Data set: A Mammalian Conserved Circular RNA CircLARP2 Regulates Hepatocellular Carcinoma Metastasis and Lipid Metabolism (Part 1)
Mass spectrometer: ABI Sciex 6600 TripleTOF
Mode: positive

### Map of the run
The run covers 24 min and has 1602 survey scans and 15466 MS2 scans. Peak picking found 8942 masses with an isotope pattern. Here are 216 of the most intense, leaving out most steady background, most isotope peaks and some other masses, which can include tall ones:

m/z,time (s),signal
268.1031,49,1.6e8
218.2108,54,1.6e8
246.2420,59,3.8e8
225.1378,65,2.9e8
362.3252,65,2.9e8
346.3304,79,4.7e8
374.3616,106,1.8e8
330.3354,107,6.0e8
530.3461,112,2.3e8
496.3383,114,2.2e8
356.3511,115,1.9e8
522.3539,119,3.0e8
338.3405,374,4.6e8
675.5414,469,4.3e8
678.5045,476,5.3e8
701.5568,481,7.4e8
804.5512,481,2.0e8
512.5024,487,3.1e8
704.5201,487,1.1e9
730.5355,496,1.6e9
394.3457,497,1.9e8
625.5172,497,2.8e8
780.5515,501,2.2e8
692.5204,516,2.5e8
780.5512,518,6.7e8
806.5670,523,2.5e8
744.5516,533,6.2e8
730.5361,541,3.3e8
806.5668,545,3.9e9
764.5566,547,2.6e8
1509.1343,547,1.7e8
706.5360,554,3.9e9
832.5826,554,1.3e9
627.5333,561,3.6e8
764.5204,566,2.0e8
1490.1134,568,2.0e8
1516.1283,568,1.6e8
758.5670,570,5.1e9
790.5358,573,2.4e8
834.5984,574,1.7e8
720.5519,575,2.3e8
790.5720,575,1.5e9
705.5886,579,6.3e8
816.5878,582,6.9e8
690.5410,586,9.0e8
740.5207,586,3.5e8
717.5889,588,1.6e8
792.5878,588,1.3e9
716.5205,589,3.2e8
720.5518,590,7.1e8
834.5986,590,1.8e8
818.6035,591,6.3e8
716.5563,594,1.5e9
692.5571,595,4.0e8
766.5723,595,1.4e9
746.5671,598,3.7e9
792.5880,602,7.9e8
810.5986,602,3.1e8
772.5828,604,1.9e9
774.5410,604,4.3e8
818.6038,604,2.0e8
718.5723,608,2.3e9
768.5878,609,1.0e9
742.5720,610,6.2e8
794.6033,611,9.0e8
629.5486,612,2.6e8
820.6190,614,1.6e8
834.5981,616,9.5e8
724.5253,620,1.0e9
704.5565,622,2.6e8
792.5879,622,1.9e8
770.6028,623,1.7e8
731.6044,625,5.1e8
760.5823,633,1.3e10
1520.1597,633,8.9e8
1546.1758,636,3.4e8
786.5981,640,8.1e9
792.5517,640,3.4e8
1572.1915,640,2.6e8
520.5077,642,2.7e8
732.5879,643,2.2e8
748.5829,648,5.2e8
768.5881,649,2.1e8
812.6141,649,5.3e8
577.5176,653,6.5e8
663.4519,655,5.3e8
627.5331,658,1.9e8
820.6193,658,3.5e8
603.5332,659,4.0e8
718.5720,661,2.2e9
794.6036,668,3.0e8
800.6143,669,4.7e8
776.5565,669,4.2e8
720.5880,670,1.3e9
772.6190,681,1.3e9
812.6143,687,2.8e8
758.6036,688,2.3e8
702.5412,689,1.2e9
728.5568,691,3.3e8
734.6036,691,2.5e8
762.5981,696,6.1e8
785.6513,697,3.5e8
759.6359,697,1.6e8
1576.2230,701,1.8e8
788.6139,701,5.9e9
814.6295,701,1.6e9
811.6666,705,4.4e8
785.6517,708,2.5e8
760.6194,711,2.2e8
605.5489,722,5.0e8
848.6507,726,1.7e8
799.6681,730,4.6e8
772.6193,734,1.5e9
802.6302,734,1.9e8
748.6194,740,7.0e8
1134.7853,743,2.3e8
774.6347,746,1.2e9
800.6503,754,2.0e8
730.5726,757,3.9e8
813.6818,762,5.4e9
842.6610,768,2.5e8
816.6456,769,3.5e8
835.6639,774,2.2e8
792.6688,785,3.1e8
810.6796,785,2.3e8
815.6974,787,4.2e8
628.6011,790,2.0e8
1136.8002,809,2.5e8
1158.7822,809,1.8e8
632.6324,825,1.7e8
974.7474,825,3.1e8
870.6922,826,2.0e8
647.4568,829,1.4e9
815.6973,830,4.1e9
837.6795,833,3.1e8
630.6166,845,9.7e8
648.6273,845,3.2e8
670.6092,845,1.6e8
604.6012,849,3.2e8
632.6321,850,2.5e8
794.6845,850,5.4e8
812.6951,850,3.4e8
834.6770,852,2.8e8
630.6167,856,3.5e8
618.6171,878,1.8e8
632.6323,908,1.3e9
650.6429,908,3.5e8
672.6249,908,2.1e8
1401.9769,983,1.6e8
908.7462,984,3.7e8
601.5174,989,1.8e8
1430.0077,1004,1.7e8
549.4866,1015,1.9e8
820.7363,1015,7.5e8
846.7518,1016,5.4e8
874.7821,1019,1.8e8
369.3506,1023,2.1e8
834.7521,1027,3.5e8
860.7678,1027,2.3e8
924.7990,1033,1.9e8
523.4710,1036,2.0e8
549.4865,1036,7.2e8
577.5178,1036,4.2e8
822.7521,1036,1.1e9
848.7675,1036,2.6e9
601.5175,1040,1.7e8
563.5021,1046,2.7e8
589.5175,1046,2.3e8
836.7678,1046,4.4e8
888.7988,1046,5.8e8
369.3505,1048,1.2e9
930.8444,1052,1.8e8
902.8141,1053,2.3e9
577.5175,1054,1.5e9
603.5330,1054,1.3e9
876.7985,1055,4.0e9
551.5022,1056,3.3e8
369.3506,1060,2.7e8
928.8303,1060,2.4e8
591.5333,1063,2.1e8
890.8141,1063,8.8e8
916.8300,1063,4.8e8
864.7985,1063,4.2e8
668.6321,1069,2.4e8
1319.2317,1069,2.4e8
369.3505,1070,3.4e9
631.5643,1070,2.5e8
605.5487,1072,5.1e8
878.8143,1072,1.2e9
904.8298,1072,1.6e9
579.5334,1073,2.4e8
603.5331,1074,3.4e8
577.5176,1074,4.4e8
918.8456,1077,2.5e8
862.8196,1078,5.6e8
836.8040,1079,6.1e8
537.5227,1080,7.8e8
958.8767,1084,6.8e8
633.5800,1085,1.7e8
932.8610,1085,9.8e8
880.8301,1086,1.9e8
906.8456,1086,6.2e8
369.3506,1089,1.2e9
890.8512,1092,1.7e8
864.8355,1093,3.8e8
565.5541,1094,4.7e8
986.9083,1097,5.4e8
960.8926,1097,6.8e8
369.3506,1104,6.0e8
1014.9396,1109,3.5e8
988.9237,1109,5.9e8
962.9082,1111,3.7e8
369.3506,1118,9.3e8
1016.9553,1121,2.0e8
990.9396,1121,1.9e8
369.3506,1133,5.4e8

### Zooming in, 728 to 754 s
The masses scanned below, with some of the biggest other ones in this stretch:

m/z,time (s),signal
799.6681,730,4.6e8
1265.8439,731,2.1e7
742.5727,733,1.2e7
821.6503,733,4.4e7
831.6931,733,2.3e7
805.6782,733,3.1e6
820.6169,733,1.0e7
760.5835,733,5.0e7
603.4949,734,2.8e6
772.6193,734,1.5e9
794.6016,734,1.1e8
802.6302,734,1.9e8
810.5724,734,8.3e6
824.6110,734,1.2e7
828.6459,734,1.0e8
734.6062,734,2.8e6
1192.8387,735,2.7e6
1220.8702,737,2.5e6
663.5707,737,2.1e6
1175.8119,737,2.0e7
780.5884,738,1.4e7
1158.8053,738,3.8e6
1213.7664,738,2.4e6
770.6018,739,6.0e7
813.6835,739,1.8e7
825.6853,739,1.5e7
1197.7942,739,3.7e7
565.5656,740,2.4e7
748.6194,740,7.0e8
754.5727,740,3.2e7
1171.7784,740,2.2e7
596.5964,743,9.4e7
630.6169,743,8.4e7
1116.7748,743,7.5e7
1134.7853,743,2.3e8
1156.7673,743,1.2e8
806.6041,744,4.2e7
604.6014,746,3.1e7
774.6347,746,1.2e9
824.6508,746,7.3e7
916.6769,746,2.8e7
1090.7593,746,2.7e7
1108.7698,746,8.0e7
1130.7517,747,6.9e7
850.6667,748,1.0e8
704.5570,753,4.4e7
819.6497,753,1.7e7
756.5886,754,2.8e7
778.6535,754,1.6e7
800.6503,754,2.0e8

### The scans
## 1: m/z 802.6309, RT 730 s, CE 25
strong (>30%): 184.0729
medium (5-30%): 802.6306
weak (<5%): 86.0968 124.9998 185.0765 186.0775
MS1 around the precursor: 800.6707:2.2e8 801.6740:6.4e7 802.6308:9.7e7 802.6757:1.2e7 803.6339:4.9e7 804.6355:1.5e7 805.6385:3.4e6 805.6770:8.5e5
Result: [M+H]+ of PC 37:1, C45H88NO8P (rule-based lipid annotation). Sum composition; the individual chains are not resolved.
Peak assignments:
  184.0729: C5H15NO4P+
  802.6306: C45H89NO8P+ precursor

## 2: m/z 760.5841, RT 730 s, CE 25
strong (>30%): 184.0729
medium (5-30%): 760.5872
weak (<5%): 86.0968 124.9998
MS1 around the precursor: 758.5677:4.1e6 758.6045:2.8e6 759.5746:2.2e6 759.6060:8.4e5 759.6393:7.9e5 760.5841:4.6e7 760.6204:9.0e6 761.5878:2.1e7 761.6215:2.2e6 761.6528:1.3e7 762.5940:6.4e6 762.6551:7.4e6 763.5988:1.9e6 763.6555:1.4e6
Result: Likely formula C42H82NO8P ([M+H]+, ion C42H83NO8P+).
Peak assignments:
  184.0729: C5H15NO4P+
  760.5872: C42H83NO8P+ precursor

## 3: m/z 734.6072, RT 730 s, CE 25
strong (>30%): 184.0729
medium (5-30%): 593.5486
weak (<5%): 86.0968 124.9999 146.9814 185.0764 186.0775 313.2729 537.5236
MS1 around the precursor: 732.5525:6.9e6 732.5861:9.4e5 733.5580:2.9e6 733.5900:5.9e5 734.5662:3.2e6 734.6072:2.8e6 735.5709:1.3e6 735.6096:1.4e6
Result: Likely formula C41H84NO7P ([M+H]+, ion C41H85NO7P+). Likely class: Glycerophospholipids.
Peak assignments:
  184.0729: C5H15NO4P+
  593.5486: C38H73O4+

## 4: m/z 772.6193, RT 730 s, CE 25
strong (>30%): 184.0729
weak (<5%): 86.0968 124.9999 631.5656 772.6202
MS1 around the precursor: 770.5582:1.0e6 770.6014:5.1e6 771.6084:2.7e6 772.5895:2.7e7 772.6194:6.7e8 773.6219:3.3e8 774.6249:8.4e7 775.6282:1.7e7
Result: Lipid PC O-36:2 (C44H86NO7P, [M+H]+); chains and positions are not fixed.
Peak assignments:
  184.0729: C5H15NO4P+
  772.6202: C44H87NO7P+ precursor

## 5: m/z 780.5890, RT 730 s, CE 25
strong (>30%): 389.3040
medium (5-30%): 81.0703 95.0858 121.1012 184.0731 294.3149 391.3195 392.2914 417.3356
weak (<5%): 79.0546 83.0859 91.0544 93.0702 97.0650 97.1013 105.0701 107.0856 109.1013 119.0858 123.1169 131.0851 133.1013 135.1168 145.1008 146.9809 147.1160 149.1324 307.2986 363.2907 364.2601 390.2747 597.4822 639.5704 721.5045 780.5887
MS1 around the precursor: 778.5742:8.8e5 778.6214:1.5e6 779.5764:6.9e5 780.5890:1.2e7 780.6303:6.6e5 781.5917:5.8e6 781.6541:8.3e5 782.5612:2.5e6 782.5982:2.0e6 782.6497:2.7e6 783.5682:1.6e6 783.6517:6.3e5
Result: The ion is C45H83NO7P+.
Peak assignments:
  81.0703: C6H9+
  95.0858: C7H11+
  109.1013: C8H13+
  121.1012: C9H13+
  184.0731: C5H15NO4P+
  294.3149: C20H40N+
  389.3040: C25H41O3+
  392.2914: C20H43NO4P+
  417.3356: C27H45O3+
  780.5887: C45H83NO7P+ precursor

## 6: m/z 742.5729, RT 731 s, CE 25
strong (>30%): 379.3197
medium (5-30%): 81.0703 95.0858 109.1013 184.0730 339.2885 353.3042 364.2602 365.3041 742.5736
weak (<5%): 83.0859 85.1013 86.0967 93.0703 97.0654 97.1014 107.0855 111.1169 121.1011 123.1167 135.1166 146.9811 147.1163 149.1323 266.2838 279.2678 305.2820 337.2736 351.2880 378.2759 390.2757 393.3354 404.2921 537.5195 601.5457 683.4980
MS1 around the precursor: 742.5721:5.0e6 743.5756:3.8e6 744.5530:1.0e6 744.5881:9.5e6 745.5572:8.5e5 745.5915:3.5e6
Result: Likely formula C42H80NO7P ([M+H]+, ion C42H81NO7P+).
Peak assignments:
  81.0703: C6H9+
  83.0859: C6H11+
  95.0858: C7H11+
  109.1013: C8H13+
  184.0730: C5H15NO4P+
  266.2838: C18H36N+
  339.2885: C21H39O3+
  353.3042: C22H41O3+
  364.2602: C18H39NO4P+
  365.3041: C23H41O3+
  379.3197: C24H43O3+
  404.2921: C21H43NO4P+
  742.5736: C42H81NO7P+ precursor

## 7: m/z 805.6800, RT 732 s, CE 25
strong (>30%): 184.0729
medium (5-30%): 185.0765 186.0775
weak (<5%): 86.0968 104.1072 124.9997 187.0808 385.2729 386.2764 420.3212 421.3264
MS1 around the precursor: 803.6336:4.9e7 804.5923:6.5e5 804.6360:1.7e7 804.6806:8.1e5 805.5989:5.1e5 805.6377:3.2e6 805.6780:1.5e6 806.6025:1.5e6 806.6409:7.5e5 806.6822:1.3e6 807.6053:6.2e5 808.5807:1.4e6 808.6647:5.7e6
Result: Best ion formula, uncertain: C45H94N2O7P+. The spectrum may be mixed.
Peak assignments:
  86.0968: C5H12N+
  184.0729: C5H15NO4P+

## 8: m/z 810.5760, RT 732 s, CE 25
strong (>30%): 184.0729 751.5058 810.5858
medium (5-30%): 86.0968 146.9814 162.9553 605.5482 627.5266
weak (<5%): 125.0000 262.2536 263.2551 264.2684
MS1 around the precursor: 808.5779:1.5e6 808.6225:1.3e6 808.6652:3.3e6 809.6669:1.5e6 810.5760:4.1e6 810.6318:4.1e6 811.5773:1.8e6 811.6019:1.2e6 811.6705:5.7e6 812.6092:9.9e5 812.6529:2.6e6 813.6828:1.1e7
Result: Appears at about the same time as scan 4, and together they fit one molecule, C44H86NO7P, as [M+H]+ there and [M+K]+ here. Probably PC O-36:2, C44H86NO7P, as [M+K]+. This ion alone may not settle the call.
Peak assignments:
  86.0968: C5H12N+
  162.9553: C2H5KO4P+
  751.5058: C41H77KO7P+ (C3H9N lost)
  810.5858: C44H86KNO7P+ precursor

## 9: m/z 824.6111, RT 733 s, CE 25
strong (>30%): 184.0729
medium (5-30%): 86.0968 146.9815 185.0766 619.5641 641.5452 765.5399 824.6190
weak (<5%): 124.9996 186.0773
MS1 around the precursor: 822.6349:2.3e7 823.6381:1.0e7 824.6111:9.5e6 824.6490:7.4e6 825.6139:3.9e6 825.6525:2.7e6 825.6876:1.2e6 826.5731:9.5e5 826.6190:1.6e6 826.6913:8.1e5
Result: Best ion formula, uncertain: C45H88NNaO8P+. Likely class: Glycerophospholipids.
Peak assignments:
  86.0968: C5H12N+
  146.9815: C2H5NaO4P+
  619.5641: C38H76NaO4+
  765.5399: C42H79NaO8P+ (C3H9N lost)
  824.6190: C45H88NNaO8P+ precursor

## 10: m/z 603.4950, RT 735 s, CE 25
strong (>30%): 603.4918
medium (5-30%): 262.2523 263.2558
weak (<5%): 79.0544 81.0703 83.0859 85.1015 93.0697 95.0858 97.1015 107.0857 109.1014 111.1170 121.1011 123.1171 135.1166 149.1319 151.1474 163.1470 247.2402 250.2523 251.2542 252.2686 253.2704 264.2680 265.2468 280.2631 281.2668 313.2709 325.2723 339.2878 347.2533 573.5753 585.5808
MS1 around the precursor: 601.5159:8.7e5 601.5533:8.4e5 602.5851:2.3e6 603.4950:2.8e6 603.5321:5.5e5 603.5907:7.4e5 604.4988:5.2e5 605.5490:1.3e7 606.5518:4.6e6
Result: By mass alone: 135.1166 C10H15+, 123.1171 C9H15+, 121.1011 C9H13+, 111.1170 C8H15+, 109.1014 C8H13+, 107.0857 C8H11+, 97.1015 C7H13+, 95.0858 C7H11+, 93.0697 C7H9+, 85.1015 C6H13+, 83.0859 C6H11+, 81.0703 C6H9+.

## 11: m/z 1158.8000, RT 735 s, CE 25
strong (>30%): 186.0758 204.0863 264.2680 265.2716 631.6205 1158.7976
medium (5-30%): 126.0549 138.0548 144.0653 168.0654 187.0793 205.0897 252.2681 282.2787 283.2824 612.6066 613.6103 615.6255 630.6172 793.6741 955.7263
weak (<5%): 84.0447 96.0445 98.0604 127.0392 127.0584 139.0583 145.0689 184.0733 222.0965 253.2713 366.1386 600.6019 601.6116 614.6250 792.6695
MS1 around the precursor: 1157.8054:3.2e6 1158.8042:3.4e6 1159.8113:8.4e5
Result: By mass alone: 168.0654 C8H10NO3+, 144.0653 C6H10NO3+, 138.0548 C7H8NO2+, 126.0549 C6H8NO2+.

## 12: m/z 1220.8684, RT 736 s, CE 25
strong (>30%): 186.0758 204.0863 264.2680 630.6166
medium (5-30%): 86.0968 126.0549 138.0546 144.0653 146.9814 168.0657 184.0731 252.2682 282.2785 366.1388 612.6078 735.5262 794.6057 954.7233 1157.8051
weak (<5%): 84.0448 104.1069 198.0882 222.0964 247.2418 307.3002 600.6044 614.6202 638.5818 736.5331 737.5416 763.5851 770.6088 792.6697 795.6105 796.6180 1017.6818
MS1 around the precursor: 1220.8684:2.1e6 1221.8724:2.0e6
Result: [M+NH4]+ of C64H118N2O18; a weak lead is CCCCCCCCC=CCCCCCCCCCCCCCCCC(=O)NC(COC1OC(CO)C(OC2OC(CO)C(O)C(OC3OC(CO)C(O)C(O)C3NC(C)=O)C2O)C(O)C1O)C(O)C=CCCCCCCCCCCCCC or something close to it.
Peak assignments:
  86.0968: C5H12N+
  126.0549: C6H8NO2+
  138.0546: C7H8NO2+
  144.0653: C6H10NO3+
  168.0657: C8H10NO3+
  186.0758: C8H12NO4+
  204.0863: C8H14NO5+
  252.2682: C17H34N+
  264.2680: C18H34N+
  282.2785: C18H36NO+
  366.1388: C14H24NO10+
  735.5262: C39H75O12+
  1157.8051: C62H113N2O17+

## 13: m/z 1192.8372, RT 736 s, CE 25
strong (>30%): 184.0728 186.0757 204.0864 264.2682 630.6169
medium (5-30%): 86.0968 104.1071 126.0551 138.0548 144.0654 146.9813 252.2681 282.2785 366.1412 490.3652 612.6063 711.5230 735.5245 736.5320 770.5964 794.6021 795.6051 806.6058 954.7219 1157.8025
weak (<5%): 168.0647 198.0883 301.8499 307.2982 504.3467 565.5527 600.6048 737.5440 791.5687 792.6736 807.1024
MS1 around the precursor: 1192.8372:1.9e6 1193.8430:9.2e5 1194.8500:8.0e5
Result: Mass differences fit H2O + NH3 to 1157.8025. By mass alone: 144.0654 C6H10NO3+, 138.0548 C7H8NO2+, 126.0551 C6H8NO2+, 104.1071 C5H14NO+, 86.0968 C5H12N+.

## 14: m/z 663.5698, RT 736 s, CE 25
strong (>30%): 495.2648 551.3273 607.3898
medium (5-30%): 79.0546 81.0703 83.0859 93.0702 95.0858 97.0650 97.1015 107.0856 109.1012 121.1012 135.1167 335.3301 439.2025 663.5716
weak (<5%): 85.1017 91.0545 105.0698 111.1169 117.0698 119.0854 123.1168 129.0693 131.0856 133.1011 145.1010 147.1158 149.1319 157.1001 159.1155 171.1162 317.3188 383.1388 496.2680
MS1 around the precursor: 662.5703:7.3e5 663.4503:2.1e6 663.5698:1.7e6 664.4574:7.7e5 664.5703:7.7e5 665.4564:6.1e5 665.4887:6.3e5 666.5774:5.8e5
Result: By mass alone: 135.1167 C10H15+, 121.1012 C9H13+, 109.1012 C8H13+, 107.0856 C8H11+, 97.1015 C7H13+, 97.0650 C6H9O+, 95.0858 C7H11+, 93.0702 C7H9+, 83.0859 C6H11+, 81.0703 C6H9+, 79.0546 C6H7+. The spectrum may be mixed.

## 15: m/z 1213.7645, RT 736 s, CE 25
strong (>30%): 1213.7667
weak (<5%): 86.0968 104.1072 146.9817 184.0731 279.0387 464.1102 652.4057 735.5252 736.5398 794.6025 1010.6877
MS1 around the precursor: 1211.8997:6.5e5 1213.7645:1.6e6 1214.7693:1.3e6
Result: Mass differences fit C8H13NO5 to 1010.6877. By mass alone: 104.1072 C5H14NO+, 86.0968 C5H12N+. Commonly read as 104.1072 (choline), though other structures fit.

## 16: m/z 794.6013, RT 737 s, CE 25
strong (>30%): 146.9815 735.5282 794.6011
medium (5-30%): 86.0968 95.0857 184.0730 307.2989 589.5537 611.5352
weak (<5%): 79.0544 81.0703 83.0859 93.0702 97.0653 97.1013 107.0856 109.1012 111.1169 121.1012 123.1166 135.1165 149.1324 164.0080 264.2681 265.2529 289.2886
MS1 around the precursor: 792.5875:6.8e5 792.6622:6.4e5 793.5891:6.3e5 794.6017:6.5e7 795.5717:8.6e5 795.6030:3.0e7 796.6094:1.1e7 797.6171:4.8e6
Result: Appears at about the same time as scan 4, and together they fit one molecule, C44H86NO7P, as [M+H]+ there and [M+Na]+ here. A weak lead: PC O-36:2, C44H86NO7P, [M+Na]+.
Peak assignments:
  81.0703: C6H9+
  86.0968: C5H12N+
  95.0857: C7H11+
  121.1012: C9H13+
  146.9815: C2H5NaO4P+
  307.2989: C21H39O+
  735.5282: C41H77NaO7P+ (C3H9N lost)
  794.6011: C44H86NNaO7P+ precursor

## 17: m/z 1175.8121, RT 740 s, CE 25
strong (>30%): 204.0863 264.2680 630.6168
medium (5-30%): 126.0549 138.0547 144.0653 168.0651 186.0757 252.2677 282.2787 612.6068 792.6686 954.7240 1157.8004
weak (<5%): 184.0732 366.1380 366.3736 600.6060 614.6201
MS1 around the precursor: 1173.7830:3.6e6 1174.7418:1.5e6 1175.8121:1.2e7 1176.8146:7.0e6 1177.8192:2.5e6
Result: [M+H]+ of C62H114N2O18; a weak lead is GA2 d18:1/24:1, CCCCCCCCC=CCCCCCCCCCCCCCC(=O)NC(COC1OC(CO)C(OC2OC(CO)C(OC3OC(CO)C(O)C(O)C3NC(C)=O)C(O)C2O)C(O)C1O)C(O)C=CCCCCCCCCCCCCC or something close to it.
Peak assignments:
  126.0549: C6H8NO2+
  138.0547: C7H8NO2+
  144.0653: C6H10NO3+
  168.0651: C8H10NO3+
  186.0757: C8H12NO4+
  204.0863: C8H14NO5+
  252.2677: C17H34N+
  264.2680: C18H34N+
  282.2787: C18H36NO+
  954.7240: C54H100NO12+
  1157.8004: C62H113N2O17+ (H2O lost)
Candidates for C62H114N2O18 [M+H]+, with the chance of each:
  GA2 d18:1/24:1, CCCCCCCCC=CCCCCCCCCCCCCCC(=O)NC(COC1OC(CO)C(OC2OC(CO)C(OC3OC(CO)C(O)C(O)C3NC(C)=O)C(O)C2O)C(O)C1O)C(O)C=CCCCCCCCCCCCCC 0.11
  CCCCCCCCC=CCCCCCCCCCCCCCC(=O)NC(COC1OC(CO)C(OC2OC(CO)C(O)C(OC3OC(CO)C(O)C(O)C3NC(C)=O)C2O)C(O)C1O)C(O)C=CCCCCCCCCCCCCC 0.09
  none of these 0.80

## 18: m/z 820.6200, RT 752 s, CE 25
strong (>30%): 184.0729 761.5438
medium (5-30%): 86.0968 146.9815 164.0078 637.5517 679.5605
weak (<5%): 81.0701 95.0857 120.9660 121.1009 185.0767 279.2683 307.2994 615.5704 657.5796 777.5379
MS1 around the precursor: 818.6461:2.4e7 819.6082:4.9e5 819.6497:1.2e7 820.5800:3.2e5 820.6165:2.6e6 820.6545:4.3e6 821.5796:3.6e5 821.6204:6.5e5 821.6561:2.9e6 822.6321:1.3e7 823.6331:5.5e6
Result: Best ion formula, uncertain: C46H88NNaO7P+. This ion alone may not settle the call. The spectrum may be mixed.
Peak assignments:
  86.0968: C5H12N+
  146.9815: C2H5NaO4P+
  164.0078: C2H8NNaO4P+
  761.5438: C43H79NaO7P+ (C3H9N lost)

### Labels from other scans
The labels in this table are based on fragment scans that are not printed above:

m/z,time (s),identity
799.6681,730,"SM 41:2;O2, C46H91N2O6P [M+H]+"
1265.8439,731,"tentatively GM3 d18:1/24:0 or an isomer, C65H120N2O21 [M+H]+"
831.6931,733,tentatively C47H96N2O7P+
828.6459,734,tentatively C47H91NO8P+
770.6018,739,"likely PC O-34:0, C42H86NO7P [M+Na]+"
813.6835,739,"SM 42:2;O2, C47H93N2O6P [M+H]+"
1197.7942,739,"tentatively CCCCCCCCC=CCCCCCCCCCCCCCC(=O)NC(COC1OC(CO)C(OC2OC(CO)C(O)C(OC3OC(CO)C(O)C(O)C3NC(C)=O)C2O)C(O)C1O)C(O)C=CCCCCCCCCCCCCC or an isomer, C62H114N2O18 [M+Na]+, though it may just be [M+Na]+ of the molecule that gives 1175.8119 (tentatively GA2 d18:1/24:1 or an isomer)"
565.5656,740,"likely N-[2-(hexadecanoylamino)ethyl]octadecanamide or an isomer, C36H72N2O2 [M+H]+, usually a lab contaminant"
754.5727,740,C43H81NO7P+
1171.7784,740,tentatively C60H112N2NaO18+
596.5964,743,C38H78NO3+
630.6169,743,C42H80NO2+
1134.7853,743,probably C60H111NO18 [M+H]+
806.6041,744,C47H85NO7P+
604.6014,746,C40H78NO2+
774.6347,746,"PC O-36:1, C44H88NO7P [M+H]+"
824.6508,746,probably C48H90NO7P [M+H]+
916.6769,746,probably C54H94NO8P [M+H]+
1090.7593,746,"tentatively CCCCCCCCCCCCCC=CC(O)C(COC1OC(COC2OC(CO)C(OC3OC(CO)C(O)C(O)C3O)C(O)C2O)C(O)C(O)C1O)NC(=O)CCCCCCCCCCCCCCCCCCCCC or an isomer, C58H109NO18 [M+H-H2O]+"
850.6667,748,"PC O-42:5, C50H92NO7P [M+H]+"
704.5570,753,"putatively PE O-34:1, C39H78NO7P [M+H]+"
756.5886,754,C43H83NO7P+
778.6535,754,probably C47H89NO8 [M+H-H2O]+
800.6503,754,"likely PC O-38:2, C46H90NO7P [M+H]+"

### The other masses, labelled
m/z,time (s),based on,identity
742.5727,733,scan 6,probably C42H80NO7P [M+H]+
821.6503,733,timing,probably [M+Na]+ of the molecule that gives 799.6681 (SM 41:2;O2)
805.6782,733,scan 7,tentatively C45H94N2O7P+ (the spectrum may be mixed)
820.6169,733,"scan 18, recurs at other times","tentatively C46H88NNaO7P+ (the spectrum may be mixed) (perhaps background, or a peak's tail)"
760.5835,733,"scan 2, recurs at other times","probably C42H82NO8P [M+H]+ (perhaps background, or a peak's tail)"
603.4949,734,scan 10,not assigned
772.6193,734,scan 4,"PC O-36:2, C44H86NO7P [M+H]+"
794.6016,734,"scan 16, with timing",probably [M+Na]+ of the molecule that gives 772.6193 (PC O-36:2)
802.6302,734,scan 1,"PC 37:1, C45H88NO8P [M+H]+"
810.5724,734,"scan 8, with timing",probably [M+K]+ of the molecule that gives 772.6193 (PC O-36:2)
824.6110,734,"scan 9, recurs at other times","tentatively C45H88NNaO8P+ (perhaps background, or a peak's tail)"
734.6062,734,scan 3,probably C41H84NO7P [M+H]+
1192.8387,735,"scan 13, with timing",probably [M+NH4]+ of the molecule that gives 1175.8119 (tentatively GA2 d18:1/24:1 or an isomer)
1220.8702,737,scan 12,"tentatively CCCCCCCCC=CCCCCCCCCCCCCCCCC(=O)NC(COC1OC(CO)C(OC2OC(CO)C(O)C(OC3OC(CO)C(O)C(O)C3NC(C)=O)C2O)C(O)C1O)C(O)C=CCCCCCCCCCCCCC or an isomer, C64H118N2O18 [M+NH4]+"
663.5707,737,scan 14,not assigned
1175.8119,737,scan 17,"tentatively GA2 d18:1/24:1 or an isomer, C62H114N2O18 [M+H]+"
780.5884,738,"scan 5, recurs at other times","C45H83NO7P+ (perhaps background, or a peak's tail)"
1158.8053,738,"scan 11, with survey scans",probably an isotope peak of 1157.7997
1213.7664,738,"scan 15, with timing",probably [M+K]+ of the molecule that gives 1175.8119 (tentatively GA2 d18:1/24:1 or an isomer)
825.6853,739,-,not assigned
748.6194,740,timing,probably [M+H]+ of the molecule that gives 770.6018 (likely PC O-34:0)
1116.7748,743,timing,probably [M+H-H2O]+ of the molecule that gives 1134.7853 (C60H111NO18)
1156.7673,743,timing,probably [M+Na]+ of the molecule that gives 1134.7853 (C60H111NO18)
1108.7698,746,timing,probably [M+H]+ of the molecule that gives 1090.7593 (C58H109NO18)
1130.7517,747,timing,probably [M+Na]+ of the molecule that gives 1090.7593 (C58H109NO18)
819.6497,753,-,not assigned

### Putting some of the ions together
- At 730 s, 2 masses probably come from one molecule, SM 41:2;O2 (C46H91N2O6P): 799.6681 [M+H]+ and 821.6503 [M+Na]+.
- At 734 s, 3 masses probably come from one molecule, PC O-36:2 (C44H86NO7P): 772.6193 [M+H]+, 794.6016 [M+Na]+ and 810.5724 [M+K]+.
- At 737 s, 3 masses probably come from one molecule, tentatively GA2 d18:1/24:1 or an isomer (C62H114N2O18): 1175.8119 [M+H]+, 1192.8387 [M+NH4]+ and 1213.7664 [M+K]+.
- At 739 s, 2 masses probably come from one molecule, likely PC O-34:0 (C42H86NO7P): 770.6018 [M+Na]+ and 748.6194 [M+H]+.
- At 743 s, 3 masses probably come from one molecule, C60H111NO18: 1134.7853 [M+H]+, 1156.7673 [M+Na]+ and 1116.7748 [M+H-H2O]+.
- At 746 s, 3 masses probably come from one molecule, tentatively CCCCCCCCCCCCCC=CC(O)C(COC1OC(COC2OC(CO)C(OC3OC(CO)C(O)C(O)C3O)C(O)C2O)C(O)C(O)C1O)NC(=O)CCCCCCCCCCCCCCCCCCCCC or an isomer (C58H109NO18): 1090.7593 [M+H-H2O]+, 1108.7698 [M+H]+ and 1130.7517 [M+Na]+.